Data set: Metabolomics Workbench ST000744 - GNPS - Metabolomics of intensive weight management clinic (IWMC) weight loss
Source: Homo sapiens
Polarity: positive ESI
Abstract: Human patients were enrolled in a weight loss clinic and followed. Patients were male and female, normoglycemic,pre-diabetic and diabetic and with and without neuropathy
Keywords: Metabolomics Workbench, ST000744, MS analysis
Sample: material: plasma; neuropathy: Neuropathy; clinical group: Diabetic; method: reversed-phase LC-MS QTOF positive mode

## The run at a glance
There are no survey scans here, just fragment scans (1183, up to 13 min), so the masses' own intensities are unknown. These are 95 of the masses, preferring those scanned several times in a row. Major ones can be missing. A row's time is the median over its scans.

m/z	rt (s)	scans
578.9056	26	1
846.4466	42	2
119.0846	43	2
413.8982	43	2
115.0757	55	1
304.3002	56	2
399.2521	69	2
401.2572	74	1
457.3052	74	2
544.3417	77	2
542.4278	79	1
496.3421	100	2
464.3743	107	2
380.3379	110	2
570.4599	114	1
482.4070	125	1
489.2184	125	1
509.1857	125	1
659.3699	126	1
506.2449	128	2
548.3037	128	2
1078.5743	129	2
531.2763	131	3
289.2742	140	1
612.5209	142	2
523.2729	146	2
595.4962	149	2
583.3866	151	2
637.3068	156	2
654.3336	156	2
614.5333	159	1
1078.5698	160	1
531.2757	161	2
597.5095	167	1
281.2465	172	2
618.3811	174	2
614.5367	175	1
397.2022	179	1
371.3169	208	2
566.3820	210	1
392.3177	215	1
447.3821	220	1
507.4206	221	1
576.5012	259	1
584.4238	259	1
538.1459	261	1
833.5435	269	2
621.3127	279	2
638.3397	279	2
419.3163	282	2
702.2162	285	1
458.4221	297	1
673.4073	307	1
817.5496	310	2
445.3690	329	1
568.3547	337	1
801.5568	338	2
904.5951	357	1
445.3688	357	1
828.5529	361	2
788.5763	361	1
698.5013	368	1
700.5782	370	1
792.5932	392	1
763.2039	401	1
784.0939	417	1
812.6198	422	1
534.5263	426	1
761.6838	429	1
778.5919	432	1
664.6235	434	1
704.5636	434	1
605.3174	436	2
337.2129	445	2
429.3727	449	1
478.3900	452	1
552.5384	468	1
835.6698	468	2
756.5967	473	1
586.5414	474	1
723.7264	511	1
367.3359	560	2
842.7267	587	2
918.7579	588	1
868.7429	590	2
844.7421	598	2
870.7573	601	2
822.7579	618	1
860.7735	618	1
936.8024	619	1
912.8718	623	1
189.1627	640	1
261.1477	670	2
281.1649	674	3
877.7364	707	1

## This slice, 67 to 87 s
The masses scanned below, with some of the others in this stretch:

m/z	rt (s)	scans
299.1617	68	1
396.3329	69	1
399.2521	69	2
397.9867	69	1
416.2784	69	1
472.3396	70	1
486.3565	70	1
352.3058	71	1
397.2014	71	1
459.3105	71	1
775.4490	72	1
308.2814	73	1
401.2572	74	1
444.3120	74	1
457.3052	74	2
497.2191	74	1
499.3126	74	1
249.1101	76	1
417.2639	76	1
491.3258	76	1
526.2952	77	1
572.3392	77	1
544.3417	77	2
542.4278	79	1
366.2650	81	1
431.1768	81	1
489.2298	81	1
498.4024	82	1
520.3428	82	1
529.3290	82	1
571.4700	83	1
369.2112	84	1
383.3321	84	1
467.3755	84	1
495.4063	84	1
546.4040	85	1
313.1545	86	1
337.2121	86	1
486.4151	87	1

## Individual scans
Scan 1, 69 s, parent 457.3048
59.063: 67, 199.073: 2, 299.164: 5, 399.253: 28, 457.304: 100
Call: Ion formula C20H46N2O7P+; adduct and structure open. Another ion of the same compound would help confirm this.

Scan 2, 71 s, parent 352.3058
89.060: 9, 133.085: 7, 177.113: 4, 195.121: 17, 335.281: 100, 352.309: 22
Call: C18H42NO5+; most likely C18H38O5 as [M+NH4]+. No structure assigned. Confidence 0.92.
Ranked candidates for C18H38O5 [M+NH4]+:
0.49 2-[2-[2-(2-decoxyethoxy)ethoxy]ethoxy]ethanol, CCCCCCCCCCOCCOCCOCCOCCO
0.04 2-[2-[2-[2-(8-methylnonoxy)ethoxy]ethoxy]ethoxy]ethanol, CC(C)CCCCCCCOCCOCCOCCOCCO
0.47 none of these
Peak assignments:
195.121 C8H19O5+
335.281 C18H39O5+
352.309 precursor

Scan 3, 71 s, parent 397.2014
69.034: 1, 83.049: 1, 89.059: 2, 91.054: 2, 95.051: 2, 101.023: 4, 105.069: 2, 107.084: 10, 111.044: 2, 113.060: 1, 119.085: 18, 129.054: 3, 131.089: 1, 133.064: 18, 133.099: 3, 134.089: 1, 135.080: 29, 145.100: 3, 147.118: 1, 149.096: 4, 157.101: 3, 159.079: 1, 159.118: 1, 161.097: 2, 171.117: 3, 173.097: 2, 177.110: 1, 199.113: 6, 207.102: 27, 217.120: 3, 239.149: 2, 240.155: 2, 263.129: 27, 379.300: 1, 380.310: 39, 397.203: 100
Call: Best ion formula, uncertain: C24H29O5+. Confidence 0.58.
Ranked candidates for C24H30O6 [M+H-H2O]+:
0.10 Dimethyldibenzylidene sorbitol, Cc1ccc(C2OC3COC(c4ccc(C)c(C)c4)OC3C(C(O)CO)O2)cc1C
0.03 Cc1cc(C)cc(C2OC3COC(c4cc(C)cc(C)c4)OC3C(C(O)CO)O2)c1
0.87 none of these
Peak assignments:
91.054 C7H7+
101.023 C4H5O3+
105.069 C8H9+
107.084 C8H11+
111.044 C6H7O2+
119.085 C9H11+
129.054 C6H9O3+
133.064 C9H9O+
135.080 C9H11O+
145.100 C11H13+
149.096 C10H13O+
157.101 C12H13+
161.097 C11H13O+
171.117 C13H15+
173.097 C12H13O+
207.102 C12H15O3+
263.129 C15H19O4+
397.203 precursor

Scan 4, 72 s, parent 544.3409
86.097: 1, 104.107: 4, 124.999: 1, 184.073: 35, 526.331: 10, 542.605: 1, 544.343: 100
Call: Fragments are those of a lysophosphatidylcholine. Mass fits LPC 20:4, C28H50NO7P, as [M+H]+.
Peak assignments:
104.107 C5H14NO+
184.073 C5H15NO4P+
526.331 C28H49NO6P+
544.343 precursor

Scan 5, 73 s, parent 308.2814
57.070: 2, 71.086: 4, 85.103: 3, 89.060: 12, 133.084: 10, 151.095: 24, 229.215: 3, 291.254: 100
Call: Best ion formula, uncertain: C16H38NO4+. The call may need more than this one scan. Confidence 0.64.
Ranked candidates for C16H34O4 [M+NH4]+:
0.21 2-[2-(2-decoxyethoxy)ethoxy]ethanol, CCCCCCCCCCOCCOCCOCCO
0.10 2-[2-(2-decan-2-yloxyethoxy)ethoxy]ethanol, CCCCCCCCC(C)OCCOCCOCCO
0.69 none of these
Peak assignments:
291.254 C16H35O4+

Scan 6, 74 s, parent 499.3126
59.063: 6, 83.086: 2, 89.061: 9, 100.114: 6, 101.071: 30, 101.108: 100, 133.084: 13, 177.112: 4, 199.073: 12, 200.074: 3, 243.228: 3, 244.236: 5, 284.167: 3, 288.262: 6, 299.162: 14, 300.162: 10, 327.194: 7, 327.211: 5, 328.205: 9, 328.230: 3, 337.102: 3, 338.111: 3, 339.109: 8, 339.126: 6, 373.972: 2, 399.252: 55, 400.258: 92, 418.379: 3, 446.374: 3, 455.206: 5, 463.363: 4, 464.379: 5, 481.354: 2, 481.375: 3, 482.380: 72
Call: By mass alone: 101.108 C5H13N2+, 101.071 C4H9N2O+, 89.061 C4H9O2+.

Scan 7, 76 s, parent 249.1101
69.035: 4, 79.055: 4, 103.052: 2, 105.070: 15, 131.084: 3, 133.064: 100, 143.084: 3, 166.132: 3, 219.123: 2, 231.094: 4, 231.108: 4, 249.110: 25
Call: By mass alone: 105.070 C8H9+.

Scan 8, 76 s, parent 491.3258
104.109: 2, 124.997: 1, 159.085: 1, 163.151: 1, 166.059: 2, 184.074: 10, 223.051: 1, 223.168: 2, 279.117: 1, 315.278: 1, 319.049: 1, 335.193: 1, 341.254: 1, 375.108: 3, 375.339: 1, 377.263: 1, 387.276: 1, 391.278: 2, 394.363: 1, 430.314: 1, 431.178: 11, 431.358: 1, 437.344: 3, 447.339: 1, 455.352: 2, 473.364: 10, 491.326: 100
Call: Best ion formula, uncertain: C24H48N2O6P+.

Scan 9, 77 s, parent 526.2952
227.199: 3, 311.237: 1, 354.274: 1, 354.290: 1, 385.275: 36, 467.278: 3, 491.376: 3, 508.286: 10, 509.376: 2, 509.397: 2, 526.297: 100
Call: Fragments are those of a lysophosphatidylethanolamine. Mass fits LPE 22:6, C27H44NO7P, as [M+H]+.
Peak assignments:
227.199 C14H27O2+
385.275 C25H37O3+
526.297 precursor

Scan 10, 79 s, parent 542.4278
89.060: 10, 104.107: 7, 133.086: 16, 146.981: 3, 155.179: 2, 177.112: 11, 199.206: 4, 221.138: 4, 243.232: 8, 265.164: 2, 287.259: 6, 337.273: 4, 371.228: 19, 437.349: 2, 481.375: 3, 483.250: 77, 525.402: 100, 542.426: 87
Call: [M+NH4]+ of C27H56O9; a weak lead is CCCCCCCCCCCOCCOCCOCCOCCOCCOCCOCCOCCO or something close to it. Confidence 0.57.
Peak assignments:
89.060 C4H9O2+
133.086 C6H13O3+
177.112 C8H17O4+
243.232 C15H31O2+
287.259 C17H35O3+
371.228 C16H35O9+
525.402 C27H57O9+
542.426 precursor

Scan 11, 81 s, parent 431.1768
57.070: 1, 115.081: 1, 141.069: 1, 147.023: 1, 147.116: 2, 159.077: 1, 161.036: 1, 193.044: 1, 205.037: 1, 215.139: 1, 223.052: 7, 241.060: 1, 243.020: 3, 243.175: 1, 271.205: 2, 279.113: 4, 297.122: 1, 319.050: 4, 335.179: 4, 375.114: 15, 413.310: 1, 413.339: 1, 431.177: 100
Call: Losses from the precursor: C4H8 to 375.114. By mass alone: 147.116 C11H15+.

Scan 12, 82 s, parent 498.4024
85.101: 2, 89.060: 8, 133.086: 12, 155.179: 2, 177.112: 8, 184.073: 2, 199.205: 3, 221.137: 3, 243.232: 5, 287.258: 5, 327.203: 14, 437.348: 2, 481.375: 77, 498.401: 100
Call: [M+NH4]+ of C25H52O8; a weak lead is CCCCCCCCCCCOCCOCCOCCOCCOCCOCCOCCO or something close to it. Confidence 0.52. Class: Organooxygen compounds.
Peak assignments:
89.060 C4H9O2+
133.086 C6H13O3+
177.112 C8H17O4+
243.232 C15H31O2+
327.203 C14H31O8+
481.375 C25H53O8+
498.401 precursor

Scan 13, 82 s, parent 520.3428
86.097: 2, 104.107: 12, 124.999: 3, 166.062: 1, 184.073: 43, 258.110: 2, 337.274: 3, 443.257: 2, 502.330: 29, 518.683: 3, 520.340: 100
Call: Lipid: LPC 18:2 (C26H50NO7P, [M+H]+). The chain is known only by its carbons and double bonds.
Peak assignments:
86.097 C5H12N+
104.107 C5H14NO+
124.999 C2H6O4P+
184.073 C5H15NO4P+
258.110 C8H21NO6P+
337.274 C21H37O3+
502.330 C26H49NO6P+
520.340 precursor

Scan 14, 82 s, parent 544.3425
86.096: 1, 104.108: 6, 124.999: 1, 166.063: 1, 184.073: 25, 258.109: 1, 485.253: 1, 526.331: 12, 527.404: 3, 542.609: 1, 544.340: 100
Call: Lipid: LPC 20:4 (C28H50NO7P, [M+H]+).
Peak assignments:
104.108 C5H14NO+
124.999 C2H6O4P+
184.073 C5H15NO4P+
526.331 C28H49NO6P+
544.340 precursor

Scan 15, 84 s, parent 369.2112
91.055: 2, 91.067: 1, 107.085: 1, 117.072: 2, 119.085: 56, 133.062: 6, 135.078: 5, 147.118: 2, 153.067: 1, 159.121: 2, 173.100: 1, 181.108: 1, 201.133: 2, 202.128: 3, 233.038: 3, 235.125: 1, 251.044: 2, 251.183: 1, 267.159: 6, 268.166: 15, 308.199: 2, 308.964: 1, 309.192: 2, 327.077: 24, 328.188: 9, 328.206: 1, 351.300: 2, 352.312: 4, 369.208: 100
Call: Best ion formula, uncertain: C23H30ClN2+.

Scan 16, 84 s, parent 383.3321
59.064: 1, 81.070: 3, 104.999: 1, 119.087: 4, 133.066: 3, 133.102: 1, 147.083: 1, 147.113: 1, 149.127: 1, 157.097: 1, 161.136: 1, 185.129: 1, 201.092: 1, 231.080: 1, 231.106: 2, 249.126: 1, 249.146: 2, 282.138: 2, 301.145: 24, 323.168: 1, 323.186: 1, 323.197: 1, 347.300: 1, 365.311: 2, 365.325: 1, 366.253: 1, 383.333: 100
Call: Best ion formula, uncertain: C27H43O+. The call may need more than this one scan.

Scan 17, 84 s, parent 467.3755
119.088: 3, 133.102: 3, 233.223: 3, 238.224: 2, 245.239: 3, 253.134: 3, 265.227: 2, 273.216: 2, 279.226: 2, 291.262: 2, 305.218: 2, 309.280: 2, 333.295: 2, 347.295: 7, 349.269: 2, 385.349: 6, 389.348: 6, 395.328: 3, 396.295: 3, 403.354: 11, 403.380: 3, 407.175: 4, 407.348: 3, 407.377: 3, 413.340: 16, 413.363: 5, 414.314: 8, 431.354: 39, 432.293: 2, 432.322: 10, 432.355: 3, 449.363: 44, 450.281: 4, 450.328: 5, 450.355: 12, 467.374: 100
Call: Best ion formula, uncertain: C28H51O5+. Confidence 0.83.
Peak assignments:
309.280 C20H37O2+
347.295 C23H39O2+
395.328 C28H43O+
403.354 C27H47O2+
413.340 C28H45O2+
413.363 C25H49O4+
431.354 C28H47O3+
449.363 C28H49O4+
467.374 precursor

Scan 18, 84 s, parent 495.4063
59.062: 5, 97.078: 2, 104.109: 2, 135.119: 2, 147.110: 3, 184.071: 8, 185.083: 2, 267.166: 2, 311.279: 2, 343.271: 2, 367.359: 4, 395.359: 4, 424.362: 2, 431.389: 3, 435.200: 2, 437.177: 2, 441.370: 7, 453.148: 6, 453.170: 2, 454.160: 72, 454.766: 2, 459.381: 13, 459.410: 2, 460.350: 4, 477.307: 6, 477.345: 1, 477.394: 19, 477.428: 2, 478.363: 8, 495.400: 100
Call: Best ion formula, uncertain: C30H55O5+.

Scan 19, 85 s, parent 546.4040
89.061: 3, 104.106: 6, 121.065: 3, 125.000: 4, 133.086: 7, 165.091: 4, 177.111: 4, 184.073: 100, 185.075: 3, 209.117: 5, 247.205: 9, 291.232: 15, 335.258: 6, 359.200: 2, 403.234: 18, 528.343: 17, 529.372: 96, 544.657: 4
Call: Losses from the precursor: NH3 to 529.372. By mass alone: 104.106 C5H14NO+.

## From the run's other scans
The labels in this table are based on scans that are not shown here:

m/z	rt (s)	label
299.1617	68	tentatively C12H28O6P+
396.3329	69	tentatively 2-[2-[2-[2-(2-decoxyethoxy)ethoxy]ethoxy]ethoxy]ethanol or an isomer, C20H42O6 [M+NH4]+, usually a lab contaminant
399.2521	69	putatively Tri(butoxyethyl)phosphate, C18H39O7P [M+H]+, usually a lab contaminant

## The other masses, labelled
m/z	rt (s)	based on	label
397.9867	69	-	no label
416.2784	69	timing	probably [M+NH4]+ of the molecule that gives 399.2521 (putatively Tri(butoxyethyl)phosphate), usually a lab contaminant
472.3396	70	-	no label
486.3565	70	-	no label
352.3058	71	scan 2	probably C18H38O5 [M+NH4]+, in a PEG-type series, so probably a contaminant
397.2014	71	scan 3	tentatively C24H29O5+
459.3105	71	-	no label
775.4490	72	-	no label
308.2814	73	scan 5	tentatively C16H38NO4+, in a PEG-type series, so probably a contaminant
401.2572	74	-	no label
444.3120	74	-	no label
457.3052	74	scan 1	probably C20H46N2O7P+
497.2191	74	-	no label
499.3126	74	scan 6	no label
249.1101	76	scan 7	no label
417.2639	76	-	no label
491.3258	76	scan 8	tentatively C24H48N2O6P+
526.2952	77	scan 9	LPE 22:6, C27H44NO7P [M+H]+
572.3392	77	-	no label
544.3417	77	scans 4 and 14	LPC 20:4, C28H50NO7P [M+H]+
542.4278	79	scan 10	tentatively CCCCCCCCCCCOCCOCCOCCOCCOCCOCCOCCOCCO or an isomer, C27H56O9 [M+NH4]+, usually a lab contaminant
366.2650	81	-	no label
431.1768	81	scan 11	no label
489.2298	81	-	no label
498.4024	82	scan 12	tentatively CCCCCCCCCCCOCCOCCOCCOCCOCCOCCOCCO or an isomer, C25H52O8 [M+NH4]+, usually a lab contaminant
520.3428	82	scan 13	LPC 18:2, C26H50NO7P [M+H]+
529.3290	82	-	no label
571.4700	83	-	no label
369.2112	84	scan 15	tentatively C23H30ClN2+
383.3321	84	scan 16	tentatively C27H43O+
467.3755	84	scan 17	tentatively C28H51O5+
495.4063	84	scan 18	tentatively C30H55O5+
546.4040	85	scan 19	no label
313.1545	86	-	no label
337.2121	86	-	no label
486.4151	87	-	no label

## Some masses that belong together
- At 69 s, 2 masses probably come from one molecule, putatively Tri(butoxyethyl)phosphate (C18H39O7P), usually a lab contaminant: 399.2521 [M+H]+ and 416.2784 [M+NH4]+.